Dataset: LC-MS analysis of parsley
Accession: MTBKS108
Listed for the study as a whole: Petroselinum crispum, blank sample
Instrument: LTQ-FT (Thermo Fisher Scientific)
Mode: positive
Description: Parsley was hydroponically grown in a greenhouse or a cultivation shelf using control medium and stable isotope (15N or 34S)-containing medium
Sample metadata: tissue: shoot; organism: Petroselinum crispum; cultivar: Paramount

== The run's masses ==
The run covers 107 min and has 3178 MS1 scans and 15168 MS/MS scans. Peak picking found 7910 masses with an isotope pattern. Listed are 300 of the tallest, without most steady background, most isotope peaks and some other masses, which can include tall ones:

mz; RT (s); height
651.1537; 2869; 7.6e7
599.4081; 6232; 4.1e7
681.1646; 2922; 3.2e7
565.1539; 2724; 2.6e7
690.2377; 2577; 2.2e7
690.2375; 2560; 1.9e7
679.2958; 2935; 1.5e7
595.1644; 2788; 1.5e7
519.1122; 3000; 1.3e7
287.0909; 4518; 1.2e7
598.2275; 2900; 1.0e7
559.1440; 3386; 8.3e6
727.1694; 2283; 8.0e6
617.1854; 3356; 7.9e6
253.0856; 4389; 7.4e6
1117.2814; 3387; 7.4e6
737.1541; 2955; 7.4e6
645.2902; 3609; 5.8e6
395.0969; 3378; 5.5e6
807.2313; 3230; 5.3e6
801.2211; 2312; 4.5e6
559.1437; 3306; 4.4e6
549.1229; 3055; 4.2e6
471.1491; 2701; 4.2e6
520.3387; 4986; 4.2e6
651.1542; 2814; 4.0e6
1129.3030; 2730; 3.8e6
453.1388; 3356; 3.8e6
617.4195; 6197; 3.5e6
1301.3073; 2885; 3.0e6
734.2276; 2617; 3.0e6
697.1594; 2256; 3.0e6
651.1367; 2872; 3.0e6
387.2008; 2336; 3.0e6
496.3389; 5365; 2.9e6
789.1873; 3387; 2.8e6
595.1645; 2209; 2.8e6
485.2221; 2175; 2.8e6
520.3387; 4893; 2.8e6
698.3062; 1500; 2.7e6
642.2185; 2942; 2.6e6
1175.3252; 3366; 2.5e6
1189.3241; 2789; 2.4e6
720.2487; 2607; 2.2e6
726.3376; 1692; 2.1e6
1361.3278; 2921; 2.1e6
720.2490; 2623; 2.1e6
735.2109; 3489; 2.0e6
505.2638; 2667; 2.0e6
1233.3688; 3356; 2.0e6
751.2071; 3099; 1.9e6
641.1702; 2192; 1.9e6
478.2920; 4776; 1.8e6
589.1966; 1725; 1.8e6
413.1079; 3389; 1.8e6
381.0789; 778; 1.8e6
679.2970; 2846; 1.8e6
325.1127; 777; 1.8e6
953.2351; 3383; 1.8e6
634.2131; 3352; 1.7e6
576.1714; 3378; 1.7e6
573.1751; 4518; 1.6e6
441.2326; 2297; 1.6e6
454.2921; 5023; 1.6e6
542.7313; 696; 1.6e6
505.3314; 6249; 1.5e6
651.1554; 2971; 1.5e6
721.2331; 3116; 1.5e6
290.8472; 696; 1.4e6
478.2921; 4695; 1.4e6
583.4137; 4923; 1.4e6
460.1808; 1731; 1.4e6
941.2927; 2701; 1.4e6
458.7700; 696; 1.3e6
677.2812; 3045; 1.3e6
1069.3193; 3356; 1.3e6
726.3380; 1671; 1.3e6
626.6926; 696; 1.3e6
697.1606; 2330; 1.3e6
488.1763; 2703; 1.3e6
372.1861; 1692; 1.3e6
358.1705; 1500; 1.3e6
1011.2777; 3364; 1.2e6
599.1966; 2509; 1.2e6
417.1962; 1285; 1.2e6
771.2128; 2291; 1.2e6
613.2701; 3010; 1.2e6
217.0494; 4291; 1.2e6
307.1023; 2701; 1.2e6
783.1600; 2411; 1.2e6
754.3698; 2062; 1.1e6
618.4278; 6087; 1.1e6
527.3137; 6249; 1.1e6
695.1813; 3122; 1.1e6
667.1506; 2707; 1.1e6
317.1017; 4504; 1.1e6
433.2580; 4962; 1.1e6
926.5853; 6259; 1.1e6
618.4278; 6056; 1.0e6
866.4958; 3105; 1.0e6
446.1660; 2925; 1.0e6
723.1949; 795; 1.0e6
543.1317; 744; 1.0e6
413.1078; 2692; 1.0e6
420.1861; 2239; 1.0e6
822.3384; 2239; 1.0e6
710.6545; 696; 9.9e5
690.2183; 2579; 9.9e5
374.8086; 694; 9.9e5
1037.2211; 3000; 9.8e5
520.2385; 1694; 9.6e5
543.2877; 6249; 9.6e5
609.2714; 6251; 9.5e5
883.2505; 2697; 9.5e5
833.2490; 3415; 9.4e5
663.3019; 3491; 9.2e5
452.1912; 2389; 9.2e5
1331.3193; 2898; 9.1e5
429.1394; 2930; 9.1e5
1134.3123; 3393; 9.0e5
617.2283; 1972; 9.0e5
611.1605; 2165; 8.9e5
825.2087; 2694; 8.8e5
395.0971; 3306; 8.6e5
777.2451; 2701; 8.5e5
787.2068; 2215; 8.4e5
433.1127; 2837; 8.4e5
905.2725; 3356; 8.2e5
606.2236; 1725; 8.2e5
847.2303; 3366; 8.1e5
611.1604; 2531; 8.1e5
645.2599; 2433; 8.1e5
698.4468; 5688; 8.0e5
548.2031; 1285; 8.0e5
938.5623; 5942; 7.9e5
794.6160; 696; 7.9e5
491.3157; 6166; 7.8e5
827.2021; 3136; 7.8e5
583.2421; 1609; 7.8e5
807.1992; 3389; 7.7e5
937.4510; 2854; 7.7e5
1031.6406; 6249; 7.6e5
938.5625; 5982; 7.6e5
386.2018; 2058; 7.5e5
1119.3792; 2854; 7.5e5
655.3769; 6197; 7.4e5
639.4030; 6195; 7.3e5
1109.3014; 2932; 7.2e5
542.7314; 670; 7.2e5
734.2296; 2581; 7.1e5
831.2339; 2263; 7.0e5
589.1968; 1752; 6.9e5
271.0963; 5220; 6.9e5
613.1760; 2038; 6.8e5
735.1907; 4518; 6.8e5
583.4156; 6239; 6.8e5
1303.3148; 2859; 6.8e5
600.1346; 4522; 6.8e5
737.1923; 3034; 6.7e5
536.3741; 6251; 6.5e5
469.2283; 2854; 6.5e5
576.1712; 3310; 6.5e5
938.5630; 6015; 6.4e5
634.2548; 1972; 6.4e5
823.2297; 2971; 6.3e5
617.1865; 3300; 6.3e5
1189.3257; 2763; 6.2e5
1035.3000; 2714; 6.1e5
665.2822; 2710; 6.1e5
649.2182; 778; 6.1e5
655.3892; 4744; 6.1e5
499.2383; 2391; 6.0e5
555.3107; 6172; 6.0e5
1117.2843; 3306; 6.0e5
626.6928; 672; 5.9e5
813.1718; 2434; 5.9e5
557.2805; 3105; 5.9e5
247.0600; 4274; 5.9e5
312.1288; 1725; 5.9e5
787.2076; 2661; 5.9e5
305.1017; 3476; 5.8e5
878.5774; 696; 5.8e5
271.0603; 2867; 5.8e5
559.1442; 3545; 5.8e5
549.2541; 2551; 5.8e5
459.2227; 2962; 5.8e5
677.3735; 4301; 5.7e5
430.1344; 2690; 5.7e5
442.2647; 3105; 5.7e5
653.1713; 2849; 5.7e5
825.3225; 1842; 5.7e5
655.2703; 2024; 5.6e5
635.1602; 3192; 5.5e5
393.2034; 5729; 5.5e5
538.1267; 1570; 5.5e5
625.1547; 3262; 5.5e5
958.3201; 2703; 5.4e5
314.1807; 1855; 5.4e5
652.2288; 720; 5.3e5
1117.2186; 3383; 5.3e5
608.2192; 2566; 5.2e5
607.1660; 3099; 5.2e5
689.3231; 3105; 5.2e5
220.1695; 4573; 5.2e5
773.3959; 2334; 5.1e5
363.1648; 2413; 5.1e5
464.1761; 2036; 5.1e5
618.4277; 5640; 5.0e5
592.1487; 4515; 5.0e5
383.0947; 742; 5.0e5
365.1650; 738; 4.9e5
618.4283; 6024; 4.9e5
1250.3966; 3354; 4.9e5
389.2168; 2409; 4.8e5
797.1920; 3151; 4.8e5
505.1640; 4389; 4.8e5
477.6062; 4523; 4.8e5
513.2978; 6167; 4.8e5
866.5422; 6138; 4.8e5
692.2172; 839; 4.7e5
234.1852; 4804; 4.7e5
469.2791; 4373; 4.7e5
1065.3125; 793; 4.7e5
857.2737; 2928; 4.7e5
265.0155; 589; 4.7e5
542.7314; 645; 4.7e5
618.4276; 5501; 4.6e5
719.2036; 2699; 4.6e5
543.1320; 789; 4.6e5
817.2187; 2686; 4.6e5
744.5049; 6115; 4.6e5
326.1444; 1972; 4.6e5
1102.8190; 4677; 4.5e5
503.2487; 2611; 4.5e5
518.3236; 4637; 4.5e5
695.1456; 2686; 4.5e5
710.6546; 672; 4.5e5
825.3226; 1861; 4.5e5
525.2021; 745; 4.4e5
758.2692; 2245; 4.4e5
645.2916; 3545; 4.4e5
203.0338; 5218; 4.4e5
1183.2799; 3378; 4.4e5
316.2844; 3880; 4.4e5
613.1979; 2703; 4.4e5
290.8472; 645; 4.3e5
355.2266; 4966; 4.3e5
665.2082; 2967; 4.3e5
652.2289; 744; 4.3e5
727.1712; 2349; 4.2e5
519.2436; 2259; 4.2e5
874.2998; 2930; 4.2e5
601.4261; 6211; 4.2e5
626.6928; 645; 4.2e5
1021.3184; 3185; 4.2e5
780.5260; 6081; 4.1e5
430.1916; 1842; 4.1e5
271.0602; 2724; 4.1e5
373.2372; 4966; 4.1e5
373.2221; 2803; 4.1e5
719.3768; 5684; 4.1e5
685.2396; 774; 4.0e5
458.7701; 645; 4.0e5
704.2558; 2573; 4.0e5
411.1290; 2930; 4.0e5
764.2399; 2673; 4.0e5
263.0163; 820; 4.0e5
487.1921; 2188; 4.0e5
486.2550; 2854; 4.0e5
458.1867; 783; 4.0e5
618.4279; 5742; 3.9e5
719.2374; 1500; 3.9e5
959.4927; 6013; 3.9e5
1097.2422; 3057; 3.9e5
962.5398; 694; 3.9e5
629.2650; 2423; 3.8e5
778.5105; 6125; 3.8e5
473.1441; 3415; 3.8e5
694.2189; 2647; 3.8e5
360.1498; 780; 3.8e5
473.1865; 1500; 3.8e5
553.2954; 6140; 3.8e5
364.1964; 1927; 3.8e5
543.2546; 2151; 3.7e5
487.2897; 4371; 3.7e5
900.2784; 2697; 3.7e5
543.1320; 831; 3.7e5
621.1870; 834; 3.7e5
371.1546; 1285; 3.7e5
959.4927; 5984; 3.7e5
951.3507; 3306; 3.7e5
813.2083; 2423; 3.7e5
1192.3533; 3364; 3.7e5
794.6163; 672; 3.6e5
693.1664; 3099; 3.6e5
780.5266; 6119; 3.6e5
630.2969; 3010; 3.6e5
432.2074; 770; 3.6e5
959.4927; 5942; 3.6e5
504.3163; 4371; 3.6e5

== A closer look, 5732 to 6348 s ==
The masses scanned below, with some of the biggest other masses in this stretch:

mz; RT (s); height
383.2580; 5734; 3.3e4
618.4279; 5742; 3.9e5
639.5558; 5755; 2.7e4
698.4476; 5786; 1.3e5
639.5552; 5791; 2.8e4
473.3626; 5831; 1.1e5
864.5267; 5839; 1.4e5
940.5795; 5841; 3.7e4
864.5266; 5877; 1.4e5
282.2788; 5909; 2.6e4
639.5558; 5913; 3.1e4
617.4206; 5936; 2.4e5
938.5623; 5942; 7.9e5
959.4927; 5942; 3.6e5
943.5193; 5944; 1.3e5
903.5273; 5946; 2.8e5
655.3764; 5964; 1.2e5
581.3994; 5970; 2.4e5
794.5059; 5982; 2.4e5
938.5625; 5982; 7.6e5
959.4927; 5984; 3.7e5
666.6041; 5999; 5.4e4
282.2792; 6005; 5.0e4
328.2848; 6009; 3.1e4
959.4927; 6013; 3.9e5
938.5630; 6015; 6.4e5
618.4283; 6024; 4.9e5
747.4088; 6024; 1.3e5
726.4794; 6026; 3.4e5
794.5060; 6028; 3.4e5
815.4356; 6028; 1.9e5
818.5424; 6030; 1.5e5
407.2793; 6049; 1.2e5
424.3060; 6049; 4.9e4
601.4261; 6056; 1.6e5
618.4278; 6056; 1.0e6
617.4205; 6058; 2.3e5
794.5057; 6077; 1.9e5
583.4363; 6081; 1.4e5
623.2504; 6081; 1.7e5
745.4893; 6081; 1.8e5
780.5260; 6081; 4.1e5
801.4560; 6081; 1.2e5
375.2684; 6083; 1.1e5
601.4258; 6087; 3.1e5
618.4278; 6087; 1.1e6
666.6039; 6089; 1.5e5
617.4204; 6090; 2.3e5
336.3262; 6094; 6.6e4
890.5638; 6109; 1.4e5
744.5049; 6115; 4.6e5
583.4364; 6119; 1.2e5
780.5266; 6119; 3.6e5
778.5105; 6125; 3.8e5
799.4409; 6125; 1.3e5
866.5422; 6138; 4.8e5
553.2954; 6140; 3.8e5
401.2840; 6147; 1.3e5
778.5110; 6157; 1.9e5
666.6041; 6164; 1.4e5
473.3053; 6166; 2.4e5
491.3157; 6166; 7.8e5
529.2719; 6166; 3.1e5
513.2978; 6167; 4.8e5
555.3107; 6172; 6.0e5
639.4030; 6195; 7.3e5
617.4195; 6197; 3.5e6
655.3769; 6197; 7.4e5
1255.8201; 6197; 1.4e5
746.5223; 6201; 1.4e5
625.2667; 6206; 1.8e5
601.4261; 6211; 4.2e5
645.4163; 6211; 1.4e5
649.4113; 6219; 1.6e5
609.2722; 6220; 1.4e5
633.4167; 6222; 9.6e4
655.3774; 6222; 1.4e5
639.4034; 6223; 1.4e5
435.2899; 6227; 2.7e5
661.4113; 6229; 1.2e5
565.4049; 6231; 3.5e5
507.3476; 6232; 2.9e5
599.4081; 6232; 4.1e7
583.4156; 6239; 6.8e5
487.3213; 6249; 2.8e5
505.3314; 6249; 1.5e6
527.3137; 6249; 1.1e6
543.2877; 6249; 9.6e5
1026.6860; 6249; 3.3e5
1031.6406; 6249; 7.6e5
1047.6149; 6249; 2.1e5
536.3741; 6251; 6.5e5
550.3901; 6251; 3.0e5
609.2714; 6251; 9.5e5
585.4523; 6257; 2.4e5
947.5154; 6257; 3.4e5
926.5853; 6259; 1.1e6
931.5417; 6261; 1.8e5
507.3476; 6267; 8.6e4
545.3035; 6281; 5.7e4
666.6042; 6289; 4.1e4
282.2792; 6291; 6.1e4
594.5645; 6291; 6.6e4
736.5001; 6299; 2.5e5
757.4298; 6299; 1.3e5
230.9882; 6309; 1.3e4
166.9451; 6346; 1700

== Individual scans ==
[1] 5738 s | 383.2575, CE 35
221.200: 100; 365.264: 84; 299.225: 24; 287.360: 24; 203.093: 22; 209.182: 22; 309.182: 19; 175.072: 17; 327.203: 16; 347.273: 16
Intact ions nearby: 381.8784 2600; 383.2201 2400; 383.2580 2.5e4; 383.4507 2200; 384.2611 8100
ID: No formula scored well. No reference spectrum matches.

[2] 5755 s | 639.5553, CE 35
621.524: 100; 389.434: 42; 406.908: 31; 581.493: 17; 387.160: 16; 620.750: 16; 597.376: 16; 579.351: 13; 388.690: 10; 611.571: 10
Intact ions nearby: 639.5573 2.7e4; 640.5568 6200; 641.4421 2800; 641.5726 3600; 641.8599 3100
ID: Best ion formula, uncertain: C39H75O6+. A better scan would help confirm this. Much of the strong signal is not assigned to this ion.

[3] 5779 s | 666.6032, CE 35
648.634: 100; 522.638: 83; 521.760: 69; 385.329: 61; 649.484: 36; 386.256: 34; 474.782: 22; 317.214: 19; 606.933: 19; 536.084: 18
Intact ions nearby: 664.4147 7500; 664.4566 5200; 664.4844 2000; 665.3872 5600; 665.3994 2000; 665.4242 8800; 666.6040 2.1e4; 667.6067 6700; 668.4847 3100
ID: Best ion formula, uncertain: C41H80NO5+. A better scan would help confirm this. Much of the strong signal is not assigned to this ion.

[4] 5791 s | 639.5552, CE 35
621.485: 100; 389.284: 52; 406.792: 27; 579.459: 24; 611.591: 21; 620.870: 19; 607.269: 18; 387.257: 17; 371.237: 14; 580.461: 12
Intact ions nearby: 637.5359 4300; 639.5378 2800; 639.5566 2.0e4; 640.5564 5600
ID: Best ion formula, uncertain: C39H75O6+. A better scan would help confirm this. Much of the strong signal is not assigned to this ion.

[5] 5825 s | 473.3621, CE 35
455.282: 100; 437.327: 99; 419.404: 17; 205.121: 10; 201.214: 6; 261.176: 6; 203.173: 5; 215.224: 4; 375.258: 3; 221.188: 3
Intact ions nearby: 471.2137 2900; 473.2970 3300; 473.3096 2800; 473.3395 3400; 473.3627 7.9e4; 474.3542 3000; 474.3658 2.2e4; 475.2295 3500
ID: Best ion formula, uncertain: C30H49O4+. Much of the strong signal is not assigned to this ion.

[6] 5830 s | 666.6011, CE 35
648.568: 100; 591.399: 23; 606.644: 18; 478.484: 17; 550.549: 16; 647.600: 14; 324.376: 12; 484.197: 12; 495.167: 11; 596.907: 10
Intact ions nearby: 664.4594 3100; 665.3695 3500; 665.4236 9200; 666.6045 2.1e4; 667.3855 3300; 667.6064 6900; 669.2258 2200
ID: Best ion formula, uncertain: C41H80NO5+. A better scan would help confirm this.
Peak formulas, by exact mass: 550.549 C40H70+• | 648.568 C41H76O5+•

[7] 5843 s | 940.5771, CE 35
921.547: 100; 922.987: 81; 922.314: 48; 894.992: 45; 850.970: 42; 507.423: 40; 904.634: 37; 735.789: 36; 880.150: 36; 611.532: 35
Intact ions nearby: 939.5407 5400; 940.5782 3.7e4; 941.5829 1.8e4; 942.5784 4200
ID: Best ion formula, uncertain: C53H82NO13+. Much of the strong signal is not assigned to this ion.

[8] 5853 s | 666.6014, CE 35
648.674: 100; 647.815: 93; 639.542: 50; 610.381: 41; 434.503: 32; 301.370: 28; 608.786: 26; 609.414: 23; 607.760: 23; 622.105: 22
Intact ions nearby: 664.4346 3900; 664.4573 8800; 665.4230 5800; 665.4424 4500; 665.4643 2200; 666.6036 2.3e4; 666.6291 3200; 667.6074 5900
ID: Best ion formula, uncertain: C41H80NO5+. A better scan would help confirm this. Much of the strong signal is not assigned to this ion.

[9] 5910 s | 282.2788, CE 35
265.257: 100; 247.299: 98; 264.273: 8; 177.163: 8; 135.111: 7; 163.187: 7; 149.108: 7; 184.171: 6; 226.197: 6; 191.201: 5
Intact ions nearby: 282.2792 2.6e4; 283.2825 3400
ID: Best ion formula, uncertain: C18H36NO+. Much of the strong signal is not assigned to this ion.

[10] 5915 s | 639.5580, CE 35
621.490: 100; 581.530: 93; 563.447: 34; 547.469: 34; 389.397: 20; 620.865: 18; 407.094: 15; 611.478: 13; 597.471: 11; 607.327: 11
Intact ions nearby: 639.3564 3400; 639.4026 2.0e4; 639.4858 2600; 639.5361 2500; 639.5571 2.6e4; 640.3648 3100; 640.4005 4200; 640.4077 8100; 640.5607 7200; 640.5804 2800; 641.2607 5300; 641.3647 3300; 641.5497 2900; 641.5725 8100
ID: Best ion formula, uncertain: C39H75O6+. A better scan would help confirm this. Much of the strong signal is not assigned to this ion. The spectrum may be mixed.

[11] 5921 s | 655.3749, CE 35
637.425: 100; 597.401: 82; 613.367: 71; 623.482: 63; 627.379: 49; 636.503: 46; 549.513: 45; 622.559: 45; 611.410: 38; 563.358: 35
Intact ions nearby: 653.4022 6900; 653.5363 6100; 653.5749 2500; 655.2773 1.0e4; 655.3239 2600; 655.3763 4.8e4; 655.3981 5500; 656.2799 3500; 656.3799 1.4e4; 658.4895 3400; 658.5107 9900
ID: Neutral losses: CO to 627.379, C2H2O to 613.367. No formula scored well. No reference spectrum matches.

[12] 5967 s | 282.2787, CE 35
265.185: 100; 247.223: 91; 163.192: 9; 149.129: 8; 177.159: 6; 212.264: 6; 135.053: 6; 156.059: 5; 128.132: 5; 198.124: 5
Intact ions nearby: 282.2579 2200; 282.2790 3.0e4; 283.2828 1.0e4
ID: Best ion formula, uncertain: C18H36NO+. Much of the strong signal is not assigned to this ion.

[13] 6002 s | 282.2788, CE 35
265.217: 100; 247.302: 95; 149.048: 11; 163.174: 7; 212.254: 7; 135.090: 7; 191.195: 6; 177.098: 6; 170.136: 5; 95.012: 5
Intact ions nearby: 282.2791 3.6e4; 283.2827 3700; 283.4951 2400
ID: Best ion formula, uncertain: C18H36NO+. Much of the strong signal is not assigned to this ion.

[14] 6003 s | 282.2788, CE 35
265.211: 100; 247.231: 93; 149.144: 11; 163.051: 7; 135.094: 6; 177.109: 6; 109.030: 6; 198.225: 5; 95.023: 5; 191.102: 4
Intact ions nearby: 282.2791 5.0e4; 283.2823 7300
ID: Best ion formula, uncertain: C18H36NO+. A better scan would help confirm this. Much of the strong signal is not assigned to this ion.

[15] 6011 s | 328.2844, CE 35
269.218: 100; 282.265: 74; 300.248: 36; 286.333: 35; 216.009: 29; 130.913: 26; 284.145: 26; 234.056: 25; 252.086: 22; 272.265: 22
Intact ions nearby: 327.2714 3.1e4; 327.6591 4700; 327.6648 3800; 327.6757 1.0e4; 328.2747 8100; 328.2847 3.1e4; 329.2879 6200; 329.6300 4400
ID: Best ion formula, uncertain: C19H38NO3+. Much of the strong signal is not assigned to this ion.

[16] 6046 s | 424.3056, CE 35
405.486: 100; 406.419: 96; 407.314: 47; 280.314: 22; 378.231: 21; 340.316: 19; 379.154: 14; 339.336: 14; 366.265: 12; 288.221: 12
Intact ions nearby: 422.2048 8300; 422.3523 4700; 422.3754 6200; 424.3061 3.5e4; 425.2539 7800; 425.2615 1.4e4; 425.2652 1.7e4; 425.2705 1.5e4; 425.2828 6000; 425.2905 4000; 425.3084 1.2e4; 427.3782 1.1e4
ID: Best ion formula, uncertain: C24H42NO5+. Much of the strong signal is not assigned to this ion.

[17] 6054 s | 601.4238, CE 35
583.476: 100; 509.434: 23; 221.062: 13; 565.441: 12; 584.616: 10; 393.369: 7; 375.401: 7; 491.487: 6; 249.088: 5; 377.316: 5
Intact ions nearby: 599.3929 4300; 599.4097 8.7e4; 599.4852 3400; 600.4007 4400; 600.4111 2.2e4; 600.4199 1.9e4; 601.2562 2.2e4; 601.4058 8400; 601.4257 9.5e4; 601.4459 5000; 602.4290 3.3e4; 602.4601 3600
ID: Best ion formula, uncertain: C40H57O4+. A better scan would help confirm this. Much of the strong signal is not assigned to this ion.

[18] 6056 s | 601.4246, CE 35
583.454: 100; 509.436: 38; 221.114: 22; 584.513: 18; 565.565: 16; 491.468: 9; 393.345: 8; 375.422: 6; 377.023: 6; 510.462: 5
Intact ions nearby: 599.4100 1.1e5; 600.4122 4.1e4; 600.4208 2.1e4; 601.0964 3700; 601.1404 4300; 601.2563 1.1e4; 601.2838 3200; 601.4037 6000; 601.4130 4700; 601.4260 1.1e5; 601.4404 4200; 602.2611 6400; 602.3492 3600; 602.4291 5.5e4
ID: Best ion formula, uncertain: C40H57O4+. Much of the strong signal is not assigned to this ion.

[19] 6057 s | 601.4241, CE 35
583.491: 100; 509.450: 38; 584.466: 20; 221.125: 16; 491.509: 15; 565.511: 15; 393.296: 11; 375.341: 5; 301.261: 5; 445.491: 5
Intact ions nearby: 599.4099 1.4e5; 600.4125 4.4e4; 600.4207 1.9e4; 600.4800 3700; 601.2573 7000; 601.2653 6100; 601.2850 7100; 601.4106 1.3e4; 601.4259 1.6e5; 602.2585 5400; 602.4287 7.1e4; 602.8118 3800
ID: Best ion formula, uncertain: C40H57O4+. A better scan would help confirm this. Much of the strong signal is not assigned to this ion.

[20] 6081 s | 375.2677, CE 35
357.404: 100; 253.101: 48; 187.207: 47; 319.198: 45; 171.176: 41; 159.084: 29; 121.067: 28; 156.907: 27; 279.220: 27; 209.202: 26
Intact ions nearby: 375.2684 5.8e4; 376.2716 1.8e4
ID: No formula scored well. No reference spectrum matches.

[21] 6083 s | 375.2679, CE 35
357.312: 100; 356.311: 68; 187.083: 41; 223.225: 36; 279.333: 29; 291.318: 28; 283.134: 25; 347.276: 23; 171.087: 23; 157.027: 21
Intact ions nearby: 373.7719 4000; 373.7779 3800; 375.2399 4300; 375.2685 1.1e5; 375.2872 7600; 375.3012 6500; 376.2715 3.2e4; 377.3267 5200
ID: Fragments with one fitting formula: 171.087 C6H11N4O2+. No formula scored well. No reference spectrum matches.

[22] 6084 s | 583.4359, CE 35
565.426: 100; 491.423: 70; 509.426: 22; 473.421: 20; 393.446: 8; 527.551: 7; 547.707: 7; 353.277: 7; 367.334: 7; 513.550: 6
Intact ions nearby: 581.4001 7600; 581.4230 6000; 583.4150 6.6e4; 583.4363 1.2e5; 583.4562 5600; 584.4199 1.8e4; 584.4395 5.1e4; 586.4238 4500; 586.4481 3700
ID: Best ion formula, uncertain: C37H59O5+.
Peak formulas, by exact mass: 491.423 C35H55O+ (C2H4O4 lost) | 565.426 C37H57O4+ (H2O lost)

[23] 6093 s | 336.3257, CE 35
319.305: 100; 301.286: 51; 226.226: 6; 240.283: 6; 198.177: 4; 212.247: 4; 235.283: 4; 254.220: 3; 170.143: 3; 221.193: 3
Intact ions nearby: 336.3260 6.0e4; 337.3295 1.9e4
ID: Best ion formula, uncertain: C22H42NO+. A better scan would help confirm this. Much of the strong signal is not assigned to this ion.

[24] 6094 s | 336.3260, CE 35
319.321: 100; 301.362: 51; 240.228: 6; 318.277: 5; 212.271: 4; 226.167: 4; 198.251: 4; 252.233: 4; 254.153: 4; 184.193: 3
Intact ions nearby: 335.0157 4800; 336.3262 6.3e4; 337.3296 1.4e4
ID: Best ion formula, uncertain: C22H42NO+. A better scan would help confirm this.

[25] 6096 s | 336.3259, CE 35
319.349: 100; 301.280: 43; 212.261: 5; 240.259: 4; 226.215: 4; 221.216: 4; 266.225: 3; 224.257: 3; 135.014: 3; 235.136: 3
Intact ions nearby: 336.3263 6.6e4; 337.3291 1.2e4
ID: Best ion formula, uncertain: C22H42NO+. A better scan would help confirm this. Much of the strong signal is not assigned to this ion.

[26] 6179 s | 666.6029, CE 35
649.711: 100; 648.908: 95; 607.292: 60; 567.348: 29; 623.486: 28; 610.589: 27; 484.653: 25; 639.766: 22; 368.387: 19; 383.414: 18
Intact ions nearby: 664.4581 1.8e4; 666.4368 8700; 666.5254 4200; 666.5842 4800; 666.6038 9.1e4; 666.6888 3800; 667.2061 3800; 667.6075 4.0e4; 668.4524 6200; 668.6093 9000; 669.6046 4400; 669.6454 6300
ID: Best ion formula, uncertain: C41H80NO5+. A better scan would help confirm this. Much of the strong signal is not assigned to this ion.

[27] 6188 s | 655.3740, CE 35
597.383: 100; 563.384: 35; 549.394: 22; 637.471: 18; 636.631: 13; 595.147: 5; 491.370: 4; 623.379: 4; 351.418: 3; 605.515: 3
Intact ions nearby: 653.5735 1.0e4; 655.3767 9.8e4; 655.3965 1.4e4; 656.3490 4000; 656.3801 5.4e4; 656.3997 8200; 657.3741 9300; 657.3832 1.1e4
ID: Ranked ion formulas (unconfirmed): C40H51N2O6+ 0.29; C32H55N4O8S+ 0.15. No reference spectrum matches.

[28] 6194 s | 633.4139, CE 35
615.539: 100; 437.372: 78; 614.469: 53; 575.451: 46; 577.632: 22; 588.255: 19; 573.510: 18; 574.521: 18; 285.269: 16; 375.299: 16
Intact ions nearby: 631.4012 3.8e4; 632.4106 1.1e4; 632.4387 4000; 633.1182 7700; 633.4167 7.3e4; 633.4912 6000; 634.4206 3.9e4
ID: Best ion formula, uncertain: C40H57O6+. Much of the strong signal is not assigned to this ion.

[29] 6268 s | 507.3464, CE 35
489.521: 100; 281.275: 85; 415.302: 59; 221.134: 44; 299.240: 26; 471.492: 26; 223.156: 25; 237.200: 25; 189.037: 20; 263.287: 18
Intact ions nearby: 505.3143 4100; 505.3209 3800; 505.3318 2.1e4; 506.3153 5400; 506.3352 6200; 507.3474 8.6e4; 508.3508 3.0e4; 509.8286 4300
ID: No formula scored well. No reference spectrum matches.

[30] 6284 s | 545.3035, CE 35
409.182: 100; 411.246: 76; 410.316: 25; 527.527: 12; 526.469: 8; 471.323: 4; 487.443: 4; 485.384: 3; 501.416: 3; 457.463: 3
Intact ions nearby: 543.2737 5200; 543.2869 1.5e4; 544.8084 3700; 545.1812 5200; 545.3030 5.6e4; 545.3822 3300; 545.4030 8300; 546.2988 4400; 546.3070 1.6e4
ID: Ranked ion formulas (unconfirmed): C24H46N2NaO10+ 0.09. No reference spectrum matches.

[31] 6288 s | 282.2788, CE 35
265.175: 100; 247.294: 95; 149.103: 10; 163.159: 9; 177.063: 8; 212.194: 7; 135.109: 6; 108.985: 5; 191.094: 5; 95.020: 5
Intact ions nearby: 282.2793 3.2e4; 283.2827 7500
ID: Best ion formula, uncertain: C18H36NO+. Much of the strong signal is not assigned to this ion.

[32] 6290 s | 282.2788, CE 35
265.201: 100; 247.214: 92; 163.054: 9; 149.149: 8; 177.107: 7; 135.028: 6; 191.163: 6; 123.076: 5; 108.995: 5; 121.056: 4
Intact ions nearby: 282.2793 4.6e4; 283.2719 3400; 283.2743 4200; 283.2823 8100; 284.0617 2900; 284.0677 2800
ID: Best ion formula, uncertain: C18H36NO+. Much of the strong signal is not assigned to this ion.

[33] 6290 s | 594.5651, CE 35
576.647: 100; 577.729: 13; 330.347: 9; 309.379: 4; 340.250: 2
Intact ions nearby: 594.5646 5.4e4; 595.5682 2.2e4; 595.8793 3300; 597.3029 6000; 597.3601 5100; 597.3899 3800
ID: Likely inorganic or metal-containing ion.

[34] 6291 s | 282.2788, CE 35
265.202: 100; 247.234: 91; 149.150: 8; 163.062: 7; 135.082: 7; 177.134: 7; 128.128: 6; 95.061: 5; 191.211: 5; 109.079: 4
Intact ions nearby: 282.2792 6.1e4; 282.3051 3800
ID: Best ion formula, uncertain: C18H36NO+. Much of the strong signal is not assigned to this ion.

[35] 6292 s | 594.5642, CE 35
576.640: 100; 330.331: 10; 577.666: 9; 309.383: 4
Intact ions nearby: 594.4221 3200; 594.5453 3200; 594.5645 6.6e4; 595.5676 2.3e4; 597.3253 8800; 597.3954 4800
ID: Likely inorganic or metal-containing ion.

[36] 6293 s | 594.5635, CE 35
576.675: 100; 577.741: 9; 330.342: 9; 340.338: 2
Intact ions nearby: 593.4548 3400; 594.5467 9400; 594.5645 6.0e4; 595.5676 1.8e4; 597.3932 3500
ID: Likely inorganic or metal-containing ion. A better scan would help confirm this.

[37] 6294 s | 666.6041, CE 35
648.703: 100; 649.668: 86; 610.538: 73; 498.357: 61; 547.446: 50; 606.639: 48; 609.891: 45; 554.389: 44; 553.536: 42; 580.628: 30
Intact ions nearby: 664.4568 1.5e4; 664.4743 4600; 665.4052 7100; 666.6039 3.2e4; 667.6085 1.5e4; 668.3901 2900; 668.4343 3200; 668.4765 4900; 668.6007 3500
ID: Best ion formula, uncertain: C41H80NO5+. A better scan would help confirm this. Much of the strong signal is not assigned to this ion.

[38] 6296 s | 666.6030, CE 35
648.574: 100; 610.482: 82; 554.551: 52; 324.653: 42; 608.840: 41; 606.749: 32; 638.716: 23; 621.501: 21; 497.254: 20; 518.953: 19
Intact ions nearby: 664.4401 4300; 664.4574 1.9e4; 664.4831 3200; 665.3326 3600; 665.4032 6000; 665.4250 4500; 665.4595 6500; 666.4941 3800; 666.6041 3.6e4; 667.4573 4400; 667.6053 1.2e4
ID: Best ion formula, uncertain: C41H80NO5+. A better scan would help confirm this. Much of the strong signal is not assigned to this ion.

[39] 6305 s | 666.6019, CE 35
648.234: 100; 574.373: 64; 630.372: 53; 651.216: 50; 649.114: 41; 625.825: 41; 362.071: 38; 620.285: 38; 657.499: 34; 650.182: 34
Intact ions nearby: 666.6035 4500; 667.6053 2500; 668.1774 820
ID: Best ion formula, uncertain: C41H80NO5+. A better scan would help confirm this. Much of the strong signal is not assigned to this ion.

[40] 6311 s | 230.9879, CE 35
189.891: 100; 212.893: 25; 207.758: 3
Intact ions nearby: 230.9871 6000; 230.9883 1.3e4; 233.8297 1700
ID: Likely inorganic or metal-containing ion.

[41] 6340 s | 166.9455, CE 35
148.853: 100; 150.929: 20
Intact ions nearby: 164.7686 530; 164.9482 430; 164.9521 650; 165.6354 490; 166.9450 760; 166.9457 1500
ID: Likely inorganic or metal-containing ion. A better scan would help confirm this.

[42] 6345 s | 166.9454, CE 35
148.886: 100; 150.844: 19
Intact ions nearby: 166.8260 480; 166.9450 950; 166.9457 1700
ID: Likely inorganic or metal-containing ion. A better scan would help confirm this.

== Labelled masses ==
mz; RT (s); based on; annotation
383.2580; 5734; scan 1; not assigned
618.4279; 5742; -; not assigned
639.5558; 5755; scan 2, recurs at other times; tentatively C39H75O6+ (the spectrum may be mixed) (perhaps background, or a peak's tail)
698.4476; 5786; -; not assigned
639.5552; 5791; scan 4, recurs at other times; tentatively C39H75O6+ (the spectrum may be mixed) (perhaps background, or a peak's tail)
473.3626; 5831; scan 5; tentatively C30H49O4+ (the spectrum may be mixed)
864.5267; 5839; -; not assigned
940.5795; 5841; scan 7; tentatively C53H82NO13+ (the spectrum may be mixed)
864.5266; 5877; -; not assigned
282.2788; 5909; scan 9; tentatively C18H36NO+ (the spectrum may be mixed)
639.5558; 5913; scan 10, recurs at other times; tentatively C39H75O6+ (the spectrum may be mixed) (perhaps background, or a peak's tail)
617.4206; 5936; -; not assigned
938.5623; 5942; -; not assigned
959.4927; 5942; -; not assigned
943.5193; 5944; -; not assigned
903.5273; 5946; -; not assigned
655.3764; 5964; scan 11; not assigned
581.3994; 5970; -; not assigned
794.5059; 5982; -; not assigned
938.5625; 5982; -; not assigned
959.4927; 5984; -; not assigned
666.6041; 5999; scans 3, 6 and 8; tentatively C41H80NO5+ (the spectrum may be mixed)
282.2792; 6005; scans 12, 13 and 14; tentatively C18H36NO+ (the spectrum may be mixed)
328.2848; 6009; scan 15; tentatively C19H38NO3+ (the spectrum may be mixed)
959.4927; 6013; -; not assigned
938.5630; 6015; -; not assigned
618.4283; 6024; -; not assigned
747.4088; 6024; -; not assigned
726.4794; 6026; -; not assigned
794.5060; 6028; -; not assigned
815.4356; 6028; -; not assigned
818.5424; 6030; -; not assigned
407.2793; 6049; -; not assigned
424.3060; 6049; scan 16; tentatively C24H42NO5+ (the spectrum may be mixed)
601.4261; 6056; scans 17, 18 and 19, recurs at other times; tentatively C40H57O4+ (the spectrum may be mixed) (perhaps background, or a peak's tail)
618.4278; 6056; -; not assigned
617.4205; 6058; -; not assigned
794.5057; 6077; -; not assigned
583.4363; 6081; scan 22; tentatively C37H59O5+
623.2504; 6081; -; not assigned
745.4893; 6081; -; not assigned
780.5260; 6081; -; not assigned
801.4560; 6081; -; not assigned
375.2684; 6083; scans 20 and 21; not assigned
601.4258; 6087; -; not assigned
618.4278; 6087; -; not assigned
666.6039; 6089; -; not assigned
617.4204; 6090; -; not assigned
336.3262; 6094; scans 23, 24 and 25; tentatively C22H42NO+ (the spectrum may be mixed)
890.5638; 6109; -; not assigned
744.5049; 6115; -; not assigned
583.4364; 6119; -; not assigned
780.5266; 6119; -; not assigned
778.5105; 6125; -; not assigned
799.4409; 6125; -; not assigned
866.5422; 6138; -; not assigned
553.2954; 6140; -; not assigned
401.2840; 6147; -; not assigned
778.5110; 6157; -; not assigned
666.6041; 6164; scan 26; tentatively C41H80NO5+ (the spectrum may be mixed)
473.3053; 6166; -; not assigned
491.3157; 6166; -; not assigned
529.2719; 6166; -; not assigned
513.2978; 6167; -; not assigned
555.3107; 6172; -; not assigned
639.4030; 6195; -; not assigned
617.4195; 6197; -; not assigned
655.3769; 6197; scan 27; not assigned
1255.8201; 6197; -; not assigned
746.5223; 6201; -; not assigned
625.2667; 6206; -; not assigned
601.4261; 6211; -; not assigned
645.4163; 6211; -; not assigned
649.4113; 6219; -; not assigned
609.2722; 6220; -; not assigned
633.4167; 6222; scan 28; tentatively C40H57O6+ (the spectrum may be mixed)
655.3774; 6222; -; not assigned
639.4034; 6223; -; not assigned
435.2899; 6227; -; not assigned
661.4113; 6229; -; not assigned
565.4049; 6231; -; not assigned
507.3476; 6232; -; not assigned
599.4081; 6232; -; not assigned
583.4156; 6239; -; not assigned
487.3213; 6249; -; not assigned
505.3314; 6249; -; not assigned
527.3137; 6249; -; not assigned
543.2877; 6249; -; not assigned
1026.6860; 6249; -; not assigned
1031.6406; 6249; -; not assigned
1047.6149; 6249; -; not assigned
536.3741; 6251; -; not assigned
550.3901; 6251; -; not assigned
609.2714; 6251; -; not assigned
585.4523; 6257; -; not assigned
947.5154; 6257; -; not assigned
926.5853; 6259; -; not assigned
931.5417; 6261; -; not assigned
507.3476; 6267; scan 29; not assigned
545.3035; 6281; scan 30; not assigned
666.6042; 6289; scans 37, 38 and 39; tentatively C41H80NO5+ (the spectrum may be mixed)
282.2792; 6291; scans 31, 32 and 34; tentatively C18H36NO+ (the spectrum may be mixed)
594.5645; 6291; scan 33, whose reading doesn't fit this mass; not assigned
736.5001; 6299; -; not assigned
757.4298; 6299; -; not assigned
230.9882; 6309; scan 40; probably an inorganic or metal-containing ion
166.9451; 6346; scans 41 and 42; probably an inorganic or metal-containing ion